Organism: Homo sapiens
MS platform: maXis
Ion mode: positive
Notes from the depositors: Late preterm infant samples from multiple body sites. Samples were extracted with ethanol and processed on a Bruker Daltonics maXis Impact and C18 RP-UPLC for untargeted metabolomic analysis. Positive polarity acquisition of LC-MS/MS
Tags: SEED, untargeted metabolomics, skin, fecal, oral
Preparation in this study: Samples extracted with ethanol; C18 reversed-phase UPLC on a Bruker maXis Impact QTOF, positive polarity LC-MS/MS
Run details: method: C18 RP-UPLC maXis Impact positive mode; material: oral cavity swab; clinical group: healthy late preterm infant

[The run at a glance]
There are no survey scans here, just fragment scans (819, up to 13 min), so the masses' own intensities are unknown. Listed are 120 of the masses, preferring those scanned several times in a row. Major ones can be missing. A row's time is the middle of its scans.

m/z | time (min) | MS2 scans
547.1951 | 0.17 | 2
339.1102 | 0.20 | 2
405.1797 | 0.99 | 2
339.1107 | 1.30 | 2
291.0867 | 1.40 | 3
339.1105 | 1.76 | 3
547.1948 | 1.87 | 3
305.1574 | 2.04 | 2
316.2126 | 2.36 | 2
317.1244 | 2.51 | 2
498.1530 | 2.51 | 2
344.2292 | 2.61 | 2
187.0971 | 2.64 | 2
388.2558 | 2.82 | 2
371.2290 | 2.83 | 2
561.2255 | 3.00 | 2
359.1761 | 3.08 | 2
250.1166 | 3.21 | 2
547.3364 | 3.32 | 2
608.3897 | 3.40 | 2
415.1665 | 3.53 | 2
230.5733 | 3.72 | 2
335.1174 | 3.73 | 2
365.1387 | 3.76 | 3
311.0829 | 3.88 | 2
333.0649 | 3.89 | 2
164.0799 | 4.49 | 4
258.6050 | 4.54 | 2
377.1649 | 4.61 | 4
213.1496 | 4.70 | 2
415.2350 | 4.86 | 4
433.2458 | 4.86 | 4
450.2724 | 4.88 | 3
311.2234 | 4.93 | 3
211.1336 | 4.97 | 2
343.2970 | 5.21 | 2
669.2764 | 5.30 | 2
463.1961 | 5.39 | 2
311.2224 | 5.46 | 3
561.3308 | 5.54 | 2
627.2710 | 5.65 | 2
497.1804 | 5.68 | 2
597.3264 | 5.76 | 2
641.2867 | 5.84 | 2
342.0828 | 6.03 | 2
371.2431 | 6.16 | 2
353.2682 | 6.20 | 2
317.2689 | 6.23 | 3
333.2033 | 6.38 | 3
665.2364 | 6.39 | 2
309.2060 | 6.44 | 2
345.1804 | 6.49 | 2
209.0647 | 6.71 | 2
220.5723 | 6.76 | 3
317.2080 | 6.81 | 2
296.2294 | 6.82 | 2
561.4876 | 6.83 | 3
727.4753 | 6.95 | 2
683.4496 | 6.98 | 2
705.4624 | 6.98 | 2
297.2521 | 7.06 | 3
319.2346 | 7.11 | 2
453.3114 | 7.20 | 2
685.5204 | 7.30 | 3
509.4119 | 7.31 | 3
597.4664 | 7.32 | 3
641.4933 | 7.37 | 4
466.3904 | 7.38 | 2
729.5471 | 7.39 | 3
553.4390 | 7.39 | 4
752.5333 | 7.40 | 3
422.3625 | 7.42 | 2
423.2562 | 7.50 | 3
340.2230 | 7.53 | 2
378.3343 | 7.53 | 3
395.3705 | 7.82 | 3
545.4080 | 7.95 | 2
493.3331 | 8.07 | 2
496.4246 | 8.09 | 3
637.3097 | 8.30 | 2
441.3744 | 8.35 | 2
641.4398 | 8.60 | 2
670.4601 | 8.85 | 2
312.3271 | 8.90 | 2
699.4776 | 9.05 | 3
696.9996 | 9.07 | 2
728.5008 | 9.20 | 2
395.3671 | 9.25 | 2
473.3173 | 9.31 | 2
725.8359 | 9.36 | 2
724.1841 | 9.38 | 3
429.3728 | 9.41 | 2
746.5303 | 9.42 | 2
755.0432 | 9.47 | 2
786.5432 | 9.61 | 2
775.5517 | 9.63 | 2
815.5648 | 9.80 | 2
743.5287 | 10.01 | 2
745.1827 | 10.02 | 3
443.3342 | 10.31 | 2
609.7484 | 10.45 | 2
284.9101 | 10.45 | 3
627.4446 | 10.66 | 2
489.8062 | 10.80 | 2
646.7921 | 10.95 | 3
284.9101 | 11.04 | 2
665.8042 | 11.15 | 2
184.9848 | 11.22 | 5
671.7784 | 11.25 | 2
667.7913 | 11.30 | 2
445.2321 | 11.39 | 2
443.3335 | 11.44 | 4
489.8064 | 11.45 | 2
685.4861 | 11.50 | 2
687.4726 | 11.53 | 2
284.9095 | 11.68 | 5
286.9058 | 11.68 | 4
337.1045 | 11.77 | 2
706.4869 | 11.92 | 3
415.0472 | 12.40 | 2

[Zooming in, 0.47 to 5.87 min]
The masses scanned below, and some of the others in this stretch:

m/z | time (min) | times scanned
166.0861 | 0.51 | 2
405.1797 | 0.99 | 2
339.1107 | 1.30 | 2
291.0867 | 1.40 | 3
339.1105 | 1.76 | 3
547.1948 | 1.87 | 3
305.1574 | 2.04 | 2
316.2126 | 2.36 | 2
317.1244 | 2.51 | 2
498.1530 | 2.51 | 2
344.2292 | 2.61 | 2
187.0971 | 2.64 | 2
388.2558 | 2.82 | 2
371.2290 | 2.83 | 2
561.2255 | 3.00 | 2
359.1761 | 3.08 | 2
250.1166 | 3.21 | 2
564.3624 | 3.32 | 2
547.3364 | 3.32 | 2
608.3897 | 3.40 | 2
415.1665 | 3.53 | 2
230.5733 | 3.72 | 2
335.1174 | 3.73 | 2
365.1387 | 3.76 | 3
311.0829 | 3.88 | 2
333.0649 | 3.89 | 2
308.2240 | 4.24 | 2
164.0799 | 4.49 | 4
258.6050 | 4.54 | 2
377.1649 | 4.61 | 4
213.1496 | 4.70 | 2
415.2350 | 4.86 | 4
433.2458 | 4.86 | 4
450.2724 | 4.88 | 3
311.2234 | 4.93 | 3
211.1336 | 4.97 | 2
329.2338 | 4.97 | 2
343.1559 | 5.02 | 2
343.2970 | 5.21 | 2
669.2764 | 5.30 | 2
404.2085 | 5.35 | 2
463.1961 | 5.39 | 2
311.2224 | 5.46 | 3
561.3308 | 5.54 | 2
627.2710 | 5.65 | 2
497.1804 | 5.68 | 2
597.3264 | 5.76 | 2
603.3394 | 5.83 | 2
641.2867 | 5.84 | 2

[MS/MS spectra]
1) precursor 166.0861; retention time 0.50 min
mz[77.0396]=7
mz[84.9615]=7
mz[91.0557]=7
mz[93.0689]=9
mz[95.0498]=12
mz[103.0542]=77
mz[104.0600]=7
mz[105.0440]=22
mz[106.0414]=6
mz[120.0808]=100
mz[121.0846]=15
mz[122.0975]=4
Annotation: [M+H]+ of C9H11NO2. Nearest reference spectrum Phenylalanine, NC(Cc1ccccc1)C(=O)O; the fit is partial, so an isomer is as likely.
Peaks:
  91.0557: C7H7+
  93.0689: C7H9+
  95.0498: C6H7O+
  103.0542: C8H7+
  120.0808: C8H10N+

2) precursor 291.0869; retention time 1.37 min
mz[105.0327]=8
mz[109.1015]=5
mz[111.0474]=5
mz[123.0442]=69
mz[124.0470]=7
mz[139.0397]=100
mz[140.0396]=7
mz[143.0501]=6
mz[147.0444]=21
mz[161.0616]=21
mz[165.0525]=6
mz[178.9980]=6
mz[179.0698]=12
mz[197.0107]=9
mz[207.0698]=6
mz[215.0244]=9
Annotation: C15H14O6, seen as [M+H]+. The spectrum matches epicatechin, Oc1cc(O)c2c(c1)OC(c1ccc(O)c(O)c1)C(O)C2 (MSI level 2). Ambiguous: 3`,4,4`,5,7-Pentahydroxyflavan (Oc1cc(O)c2c(c1)OC(c1ccc(O)c(O)c1)CC2O) fits too.
Peaks:
  123.0442: C7H7O2+
  139.0397: C7H7O3+
  143.0501: C10H7O+
  147.0444: C9H7O2+
  161.0616: C10H9O2+
  179.0698: C10H11O3+

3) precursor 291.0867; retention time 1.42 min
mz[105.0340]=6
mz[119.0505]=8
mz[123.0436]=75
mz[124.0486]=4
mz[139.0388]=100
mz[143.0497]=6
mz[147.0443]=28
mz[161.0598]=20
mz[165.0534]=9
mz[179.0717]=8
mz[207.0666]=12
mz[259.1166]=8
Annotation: Neutral formula C15H14O6 ([M+H]+); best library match epicatechin, SMILES c12c(O)cc(O)cc1OC(c1ccc(O)c(O)c1)C(O)C2. Could also be 3`,4,4`,5,7-Pentahydroxyflavan (Oc1cc(O)c2c(c1)OC(c1ccc(O)c(O)c1)CC2O).
Peaks:
  119.0505: C8H7O+
  123.0436: C7H7O2+
  139.0388: C7H7O3+
  143.0497: C10H7O+
  147.0443: C9H7O2+
  161.0598: C10H9O2+
  165.0534: C9H9O3+
  179.0717: C10H11O3+
  207.0666: C11H11O4+

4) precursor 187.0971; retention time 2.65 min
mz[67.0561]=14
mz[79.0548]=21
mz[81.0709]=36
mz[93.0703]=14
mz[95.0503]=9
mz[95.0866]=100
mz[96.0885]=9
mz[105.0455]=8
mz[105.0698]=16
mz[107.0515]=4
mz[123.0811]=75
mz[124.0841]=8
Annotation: Ion C9H15O4+, likely [M+H]+ of C9H14O4; structure open. Confidence 0.99.
Peaks:
  79.0548: C6H7+
  81.0709: C6H9+
  93.0703: C7H9+
  95.0503: C6H7O+
  95.0866: C7H11+
  105.0698: C8H9+
  123.0811: C8H11O+

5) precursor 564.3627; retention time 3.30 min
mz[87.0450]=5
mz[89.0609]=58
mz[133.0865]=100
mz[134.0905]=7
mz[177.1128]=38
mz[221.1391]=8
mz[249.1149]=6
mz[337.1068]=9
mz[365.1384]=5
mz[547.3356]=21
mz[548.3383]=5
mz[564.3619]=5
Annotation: Level 3: C24H50O13 | [M+NH4]+ | dodecaethylene glycol or isomer | OCCOCCOCCOCCOCCOCCOCCOCCOCCOCCOCCOCCO.
Peaks:
  87.0450: C4H7O2+
  89.0609: C4H9O2+
  133.0865: C6H13O3+
  177.1128: C8H17O4+
  221.1391: C10H21O5+
  547.3356: C24H51O13+
  564.3619: C24H54NO13+ (precursor)

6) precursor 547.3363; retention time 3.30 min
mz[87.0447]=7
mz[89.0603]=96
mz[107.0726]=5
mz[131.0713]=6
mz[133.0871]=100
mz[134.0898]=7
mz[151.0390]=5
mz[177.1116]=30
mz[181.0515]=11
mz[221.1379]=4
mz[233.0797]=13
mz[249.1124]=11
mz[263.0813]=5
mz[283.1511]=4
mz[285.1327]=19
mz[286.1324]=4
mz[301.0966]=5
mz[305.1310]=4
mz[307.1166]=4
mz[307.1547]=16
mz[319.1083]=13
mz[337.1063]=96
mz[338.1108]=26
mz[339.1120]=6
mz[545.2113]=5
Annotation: Appears at about the same time as scan 5, and together they fit one molecule, C24H50O13, as [M+NH4]+ there and [M+H]+ here. [M+H]+ of C24H50O13; best candidate, uncertain: dodecaethylene glycol, OCCOCCOCCOCCOCCOCCOCCOCCOCCOCCOCCOCCO. A better scan would help confirm this. Confidence 0.69.
Ranked candidates for C24H50O13 [M+H]+:
  dodecaethylene glycol, OCCOCCOCCOCCOCCOCCOCCOCCOCCOCCOCCOCCO, p=0.69
  none of these, p=0.31
Peaks:
  87.0447: C4H7O2+
  89.0603: C4H9O2+
  131.0713: C6H11O3+
  133.0871: C6H13O3+
  151.0390: C8H7O3+
  177.1116: C8H17O4+
  181.0515: C9H9O4+
  221.1379: C10H21O5+
  233.0797: C13H13O4+
  249.1124: C14H17O4+
  283.1511: C22H19+
  285.1327: C14H21O6+

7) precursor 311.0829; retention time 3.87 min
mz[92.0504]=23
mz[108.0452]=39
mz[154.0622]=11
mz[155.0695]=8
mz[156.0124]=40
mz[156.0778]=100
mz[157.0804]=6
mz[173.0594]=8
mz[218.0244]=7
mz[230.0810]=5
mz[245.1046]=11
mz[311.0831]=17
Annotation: Composition C12H15N4O4S+; not identified further. Confidence 1.00. Likely class: Benzene and substituted derivatives.
Peaks:
  92.0504: C6H6N+
  108.0452: C6H6NO+
  154.0622: C6H8N3O2+
  156.0124: C6H6NO2S+
  156.0778: C6H10N3O2+
  218.0244: C6H8N3O4S+
  245.1046: C12H13N4O2+
  311.0831: C12H15N4O4S+ (precursor)

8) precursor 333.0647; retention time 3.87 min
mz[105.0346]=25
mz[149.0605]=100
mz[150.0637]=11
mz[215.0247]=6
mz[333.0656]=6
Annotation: Likely Sulfadimethoxine, COc1cc(NS(=O)(=O)c2ccc(N)cc2)nc(OC)n1 (C12H14N4O4S, [M+Na]+). Confidence 0.74. Likely class: Benzene and substituted derivatives. Another ion of the same compound would help confirm this.
Peaks:
  105.0346: C7H5O+
  149.0605: C9H9O2+
  333.0656: C12H14N4NaO4S+ (precursor)

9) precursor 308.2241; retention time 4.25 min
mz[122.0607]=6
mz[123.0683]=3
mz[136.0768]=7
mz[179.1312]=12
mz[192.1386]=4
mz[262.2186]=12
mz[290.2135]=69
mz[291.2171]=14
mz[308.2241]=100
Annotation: Ion C18H30NO3+, likely [M+H]+ of C18H29NO3; structure open. Confidence 1.00. Likely class: Pyridines and derivatives.
Peaks:
  122.0607: C7H8NO+
  136.0768: C8H10NO+
  192.1386: C12H18NO+
  262.2186: C17H28NO+
  290.2135: C18H28NO2+
  308.2241: C18H30NO3+ (precursor)

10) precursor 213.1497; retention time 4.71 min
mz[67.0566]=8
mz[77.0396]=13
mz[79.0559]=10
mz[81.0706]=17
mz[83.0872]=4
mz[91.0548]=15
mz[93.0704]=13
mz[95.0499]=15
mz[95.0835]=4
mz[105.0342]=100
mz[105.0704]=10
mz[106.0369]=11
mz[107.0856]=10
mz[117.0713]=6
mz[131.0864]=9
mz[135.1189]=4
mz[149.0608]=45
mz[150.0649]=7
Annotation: Composition C12H21O3+; not identified further. Confidence 0.99.
Peaks:
  77.0396: C6H5+
  79.0559: C6H7+
  81.0706: C6H9+
  83.0872: C6H11+
  91.0548: C7H7+
  93.0704: C7H9+
  95.0499: C6H7O+
  105.0342: C7H5O+
  105.0704: C8H9+
  107.0856: C8H11+
  117.0713: C9H9+
  131.0864: C10H11+

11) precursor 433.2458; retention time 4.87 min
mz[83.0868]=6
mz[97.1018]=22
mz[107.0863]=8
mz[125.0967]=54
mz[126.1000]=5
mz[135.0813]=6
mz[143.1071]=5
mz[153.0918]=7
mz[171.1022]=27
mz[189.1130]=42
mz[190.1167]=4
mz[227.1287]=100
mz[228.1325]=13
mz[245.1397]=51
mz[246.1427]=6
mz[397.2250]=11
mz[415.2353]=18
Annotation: Ion formula probably C21H37O9+.
Peaks:
  83.0868: C6H11+
  97.1018: C7H13+
  107.0863: C8H11+
  125.0967: C8H13O+
  135.0813: C9H11O+
  143.1071: C8H15O2+
  153.0918: C9H13O2+
  171.1022: C9H15O3+
  189.1130: C9H17O4+
  227.1287: C12H19O4+
  245.1397: C12H21O5+
  397.2250: C21H33O7+
  415.2353: C21H35O8+

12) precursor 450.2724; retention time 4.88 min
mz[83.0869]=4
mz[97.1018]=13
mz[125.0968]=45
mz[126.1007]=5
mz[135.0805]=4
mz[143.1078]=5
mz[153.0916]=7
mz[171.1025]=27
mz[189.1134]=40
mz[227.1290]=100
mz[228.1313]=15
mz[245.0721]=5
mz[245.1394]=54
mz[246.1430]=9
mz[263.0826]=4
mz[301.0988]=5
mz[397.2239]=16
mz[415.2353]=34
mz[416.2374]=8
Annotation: Ion formula probably C21H40NO9+.
Peaks:
  83.0869: C6H11+
  97.1018: C7H13+
  125.0968: C8H13O+
  135.0805: C9H11O+
  143.1078: C8H15O2+
  153.0916: C9H13O2+
  171.1025: C9H15O3+
  189.1134: C9H17O4+
  227.1290: C12H19O4+
  245.1394: C12H21O5+
  397.2239: C21H33O7+
  415.2353: C21H35O8+

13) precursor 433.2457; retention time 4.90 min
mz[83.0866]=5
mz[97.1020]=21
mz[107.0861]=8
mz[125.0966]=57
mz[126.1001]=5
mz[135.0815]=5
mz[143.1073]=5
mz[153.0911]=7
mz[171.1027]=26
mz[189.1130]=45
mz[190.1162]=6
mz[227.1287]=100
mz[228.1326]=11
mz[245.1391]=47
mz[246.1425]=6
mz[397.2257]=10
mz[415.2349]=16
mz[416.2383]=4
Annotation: Ion formula probably C21H37O9+.
Peaks:
  83.0866: C6H11+
  97.1020: C7H13+
  107.0861: C8H11+
  125.0966: C8H13O+
  135.0815: C9H11O+
  143.1073: C8H15O2+
  153.0911: C9H13O2+
  171.1027: C9H15O3+
  189.1130: C9H17O4+
  227.1287: C12H19O4+
  245.1391: C12H21O5+
  397.2257: C21H33O7+
  415.2349: C21H35O8+

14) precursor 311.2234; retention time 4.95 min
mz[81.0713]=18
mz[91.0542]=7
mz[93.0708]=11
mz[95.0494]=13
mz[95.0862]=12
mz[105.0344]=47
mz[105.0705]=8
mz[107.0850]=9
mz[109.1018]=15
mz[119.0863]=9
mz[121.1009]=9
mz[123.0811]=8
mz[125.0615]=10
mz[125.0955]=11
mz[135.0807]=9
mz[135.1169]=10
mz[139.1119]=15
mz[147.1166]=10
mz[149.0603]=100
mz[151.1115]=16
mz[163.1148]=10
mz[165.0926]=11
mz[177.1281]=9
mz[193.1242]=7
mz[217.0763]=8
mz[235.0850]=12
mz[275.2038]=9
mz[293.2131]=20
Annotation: Composition C18H31O4+; not identified further. Confidence 0.99.
Peaks:
  81.0713: C6H9+
  91.0542: C7H7+
  93.0708: C7H9+
  95.0494: C6H7O+
  95.0862: C7H11+
  105.0344: C7H5O+
  105.0705: C8H9+
  107.0850: C8H11+
  109.1018: C8H13+
  119.0863: C9H11+
  121.1009: C9H13+
  123.0811: C8H11O+
  125.0615: C7H9O2+
  125.0955: C8H13O+
  135.0807: C9H11O+
  135.1169: C10H15+
  139.1119: C9H15O+
  147.1166: C11H15+
  149.0603: C9H9O2+
  151.1115: C10H15O+
  165.0926: C10H13O2+
  177.1281: C12H17O+
  193.1242: C12H17O2+
  275.2038: C18H27O2+
  293.2131: C18H29O3+

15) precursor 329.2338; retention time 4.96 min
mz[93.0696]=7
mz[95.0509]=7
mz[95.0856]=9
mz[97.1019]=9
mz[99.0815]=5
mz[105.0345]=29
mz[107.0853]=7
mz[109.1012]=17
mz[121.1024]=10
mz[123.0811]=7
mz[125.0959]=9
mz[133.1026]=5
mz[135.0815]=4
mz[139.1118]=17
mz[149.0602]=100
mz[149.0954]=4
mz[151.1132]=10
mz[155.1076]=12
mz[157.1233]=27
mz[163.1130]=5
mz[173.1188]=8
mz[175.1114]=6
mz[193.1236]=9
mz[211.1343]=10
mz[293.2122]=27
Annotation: A weak lead: FA 18:2;O3, C18H32O5, [M+H]+. Confidence 0.58.
Peaks:
  93.0696: C7H9+
  95.0509: C6H7O+
  95.0856: C7H11+
  97.1019: C7H13+
  99.0815: C6H11O+
  105.0345: C7H5O+
  107.0853: C8H11+
  109.1012: C8H13+
  121.1024: C9H13+
  123.0811: C8H11O+
  125.0959: C8H13O+
  133.1026: C10H13+
  135.0815: C9H11O+
  139.1118: C9H15O+
  149.0602: C9H9O2+
  149.0954: C10H13O+
  151.1132: C10H15O+
  155.1076: C9H15O2+
  157.1233: C9H17O2+
  163.1130: C11H15O+
  173.1188: C9H17O3+
  175.1114: C12H15O+
  211.1343: C12H19O3+
  293.2122: C18H29O3+

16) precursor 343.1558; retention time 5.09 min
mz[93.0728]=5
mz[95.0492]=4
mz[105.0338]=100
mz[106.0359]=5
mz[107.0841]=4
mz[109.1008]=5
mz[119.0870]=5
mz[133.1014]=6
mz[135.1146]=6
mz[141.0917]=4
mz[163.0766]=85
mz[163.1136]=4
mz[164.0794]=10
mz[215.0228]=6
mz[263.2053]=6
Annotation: Composition C20H23O5+; not identified further. Confidence 0.99.
Peaks:
  95.0492: C6H7O+
  105.0338: C7H5O+
  109.1008: C8H13+
  119.0870: C9H11+
  133.1014: C10H13+
  141.0917: C8H13O2+
  163.0766: C10H11O2+
  163.1136: C11H15O+

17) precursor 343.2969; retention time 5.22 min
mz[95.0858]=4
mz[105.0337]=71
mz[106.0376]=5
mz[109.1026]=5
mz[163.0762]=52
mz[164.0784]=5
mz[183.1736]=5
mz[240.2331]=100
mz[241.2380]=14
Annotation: Composition C19H39N2O3+; not identified further. Confidence 1.00. Likely class: Carboxylic acids and derivatives.
Peaks:
  95.0858: C7H11+
  105.0337: C7H5O+
  109.1026: C8H13+
  163.0762: C10H11O2+
  183.1736: C12H23O+
  240.2331: C15H30NO+

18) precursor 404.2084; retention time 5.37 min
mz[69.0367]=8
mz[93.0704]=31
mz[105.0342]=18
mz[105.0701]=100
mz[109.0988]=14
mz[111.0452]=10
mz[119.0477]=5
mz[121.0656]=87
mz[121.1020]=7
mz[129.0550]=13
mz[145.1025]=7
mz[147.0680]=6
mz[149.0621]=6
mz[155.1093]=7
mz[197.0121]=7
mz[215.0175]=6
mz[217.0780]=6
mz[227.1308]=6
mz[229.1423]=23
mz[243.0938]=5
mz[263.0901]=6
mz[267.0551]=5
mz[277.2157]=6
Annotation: Ion C22H30NO6+, likely [M+NH4]+ of C22H26O6; structure open. Confidence 0.92.
Ranked candidates for C22H26O6 [M+NH4]+:
  Cc1ccc(C2OC3COC(c4ccc(C)cc4)OC3C(C(O)CO)O2)cc1, p=0.47
  Cc1ccc(C2OCC(C(O)C(O)C3COC(c4ccc(C)cc4)O3)O2)cc1, p=0.09
  Cc1ccccc1C1OC2COC(c3ccccc3C)OC2C(C(O)CO)O1, p=0.04
  Cc1ccc(C2OCC(C3OC(c4ccc(C)cc4)OC3C(O)CO)O2)cc1, p=0.03
  none of these, p=0.37
Peaks:
  93.0704: C7H9+
  105.0342: C7H5O+
  105.0701: C8H9+
  111.0452: C6H7O2+
  121.0656: C8H9O+
  121.1020: C9H13+
  129.0550: C6H9O3+
  145.1025: C11H13+
  229.1423: C12H21O4+
  263.0901: C14H15O5+

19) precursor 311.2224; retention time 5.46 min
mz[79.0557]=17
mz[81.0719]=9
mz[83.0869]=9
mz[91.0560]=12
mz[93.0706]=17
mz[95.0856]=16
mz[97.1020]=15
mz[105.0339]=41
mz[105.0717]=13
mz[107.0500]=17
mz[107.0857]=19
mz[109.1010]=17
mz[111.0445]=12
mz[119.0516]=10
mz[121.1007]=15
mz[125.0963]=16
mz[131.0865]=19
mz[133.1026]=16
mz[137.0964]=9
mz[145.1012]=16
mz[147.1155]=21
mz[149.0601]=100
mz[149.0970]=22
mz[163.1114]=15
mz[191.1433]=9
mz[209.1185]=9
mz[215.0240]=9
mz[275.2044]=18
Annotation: Composition C18H31O4+; not identified further. Confidence 0.98.
Peaks:
  79.0557: C6H7+
  83.0869: C6H11+
  91.0560: C7H7+
  93.0706: C7H9+
  95.0856: C7H11+
  97.1020: C7H13+
  105.0339: C7H5O+
  105.0717: C8H9+
  107.0500: C7H7O+
  107.0857: C8H11+
  109.1010: C8H13+
  111.0445: C6H7O2+
  121.1007: C9H13+
  125.0963: C8H13O+
  131.0865: C10H11+
  133.1026: C10H13+
  137.0964: C9H13O+
  145.1012: C11H13+
  149.0601: C9H9O2+
  149.0970: C10H13O+
  163.1114: C11H15O+
  191.1433: C13H19O+
  209.1185: C12H17O3+

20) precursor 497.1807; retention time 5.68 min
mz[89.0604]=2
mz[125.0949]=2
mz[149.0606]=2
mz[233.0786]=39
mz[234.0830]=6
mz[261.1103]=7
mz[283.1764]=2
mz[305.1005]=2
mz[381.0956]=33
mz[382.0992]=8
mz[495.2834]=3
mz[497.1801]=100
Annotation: Ion C25H30NaO9+, likely [M+Na]+ of C25H30O9; structure open. Confidence 0.90. Likely class: Benzene and substituted derivatives.
Peaks:
  89.0604: C4H9O2+
  149.0606: C9H9O2+
  233.0786: C11H14NaO4+
  381.0956: C19H18NaO7+
  497.1801: C25H30NaO9+ (precursor)

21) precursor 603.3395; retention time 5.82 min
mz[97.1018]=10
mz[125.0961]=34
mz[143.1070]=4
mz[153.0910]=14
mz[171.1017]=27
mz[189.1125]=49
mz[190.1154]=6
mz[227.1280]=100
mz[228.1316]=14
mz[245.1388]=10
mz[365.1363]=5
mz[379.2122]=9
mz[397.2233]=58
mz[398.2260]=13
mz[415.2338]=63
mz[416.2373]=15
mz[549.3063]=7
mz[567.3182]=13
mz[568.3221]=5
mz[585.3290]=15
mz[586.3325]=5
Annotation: Ion formula probably C30H51O12+.
Peaks:
  97.1018: C7H13+
  125.0961: C8H13O+
  143.1070: C8H15O2+
  153.0910: C9H13O2+
  171.1017: C9H15O3+
  189.1125: C9H17O4+
  227.1280: C12H19O4+
  245.1388: C12H21O5+
  379.2122: C21H31O6+
  397.2233: C21H33O7+
  415.2338: C21H35O8+
  549.3063: C30H45O9+
  567.3182: C30H47O10+
  585.3290: C30H49O11+

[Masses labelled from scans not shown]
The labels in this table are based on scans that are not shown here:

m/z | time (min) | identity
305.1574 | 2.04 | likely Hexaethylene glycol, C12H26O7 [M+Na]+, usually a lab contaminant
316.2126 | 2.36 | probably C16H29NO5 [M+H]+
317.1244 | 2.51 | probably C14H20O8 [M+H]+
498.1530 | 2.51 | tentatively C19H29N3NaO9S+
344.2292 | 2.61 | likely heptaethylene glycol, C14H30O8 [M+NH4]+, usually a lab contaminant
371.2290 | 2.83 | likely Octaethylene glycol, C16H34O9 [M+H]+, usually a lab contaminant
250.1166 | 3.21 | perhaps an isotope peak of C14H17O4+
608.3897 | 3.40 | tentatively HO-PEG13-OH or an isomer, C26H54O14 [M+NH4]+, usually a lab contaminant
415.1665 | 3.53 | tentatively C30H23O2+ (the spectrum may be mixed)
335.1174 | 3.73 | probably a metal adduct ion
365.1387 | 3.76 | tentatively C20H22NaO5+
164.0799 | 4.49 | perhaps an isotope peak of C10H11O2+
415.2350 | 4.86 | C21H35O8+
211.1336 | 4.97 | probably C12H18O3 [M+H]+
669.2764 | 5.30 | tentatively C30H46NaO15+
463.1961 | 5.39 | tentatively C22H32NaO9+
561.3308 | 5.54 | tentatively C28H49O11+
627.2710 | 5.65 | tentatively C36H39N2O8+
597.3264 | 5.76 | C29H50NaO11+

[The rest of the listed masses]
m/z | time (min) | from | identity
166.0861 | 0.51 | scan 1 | tentatively Phenylalanine or an isomer, C9H11NO2 [M+H]+
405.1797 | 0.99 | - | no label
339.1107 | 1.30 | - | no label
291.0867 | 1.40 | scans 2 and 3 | putatively epicatechin or an isomer, C15H14O6 [M+H]+
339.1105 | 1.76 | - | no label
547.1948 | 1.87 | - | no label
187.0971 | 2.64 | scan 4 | probably C9H14O4 [M+H]+
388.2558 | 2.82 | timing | probably [M+NH4]+ of the molecule that gives 371.2290 (likely Octaethylene glycol), usually a lab contaminant
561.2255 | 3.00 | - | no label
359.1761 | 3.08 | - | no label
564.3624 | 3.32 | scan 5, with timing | probably [M+NH4]+ of the molecule that gives 547.3364 (tentatively dodecaethylene glycol), usually a lab contaminant
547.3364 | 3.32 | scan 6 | tentatively dodecaethylene glycol, C24H50O13 [M+H]+, usually a lab contaminant
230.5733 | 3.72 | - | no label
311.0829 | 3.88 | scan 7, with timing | probably [M+H]+ of the molecule that gives 333.0649 (likely Sulfadimethoxine), often an added standard
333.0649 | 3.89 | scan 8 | likely Sulfadimethoxine, C12H14N4O4S [M+Na]+, often an added standard
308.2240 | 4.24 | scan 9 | probably C18H29NO3 [M+H]+
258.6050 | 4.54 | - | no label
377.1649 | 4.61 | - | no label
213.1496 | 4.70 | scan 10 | C12H21O3+
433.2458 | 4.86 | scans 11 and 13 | tentatively C21H37O9+
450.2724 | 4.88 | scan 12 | tentatively C21H40NO9+
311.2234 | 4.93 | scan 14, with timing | probably [M+H-H2O]+ of the molecule that gives 329.2338 (tentatively FA 18:2;O3)
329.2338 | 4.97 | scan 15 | tentatively FA 18:2;O3, C18H32O5 [M+H]+
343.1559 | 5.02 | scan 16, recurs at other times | C20H23O5+ (perhaps background, or a peak's tail)
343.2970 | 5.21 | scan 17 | C19H39N2O3+
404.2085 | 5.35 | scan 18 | probably C22H26O6 [M+NH4]+
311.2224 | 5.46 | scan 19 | C18H31O4+
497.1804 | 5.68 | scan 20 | probably C25H30O9 [M+Na]+
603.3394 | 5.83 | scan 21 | tentatively C30H51O12+
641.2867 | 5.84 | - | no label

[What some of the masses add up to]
- At 2.83 min, 2 masses probably come from one molecule, likely Octaethylene glycol (C16H34O9), usually a lab contaminant: 371.2290 [M+H]+ and 388.2558 [M+NH4]+.
- At 3.32 min, 2 masses probably come from one molecule, tentatively dodecaethylene glycol (C24H50O13), usually a lab contaminant: 547.3364 [M+H]+ and 564.3624 [M+NH4]+.
- At 3.89 min, 2 masses probably come from one molecule, likely Sulfadimethoxine (C12H14N4O4S), often an added standard: 333.0649 [M+Na]+ and 311.0829 [M+H]+.
- At 4.97 min, 2 masses probably come from one molecule, tentatively FA 18:2;O3 (C18H32O5): 329.2338 [M+H]+ and 311.2234 [M+H-H2O]+.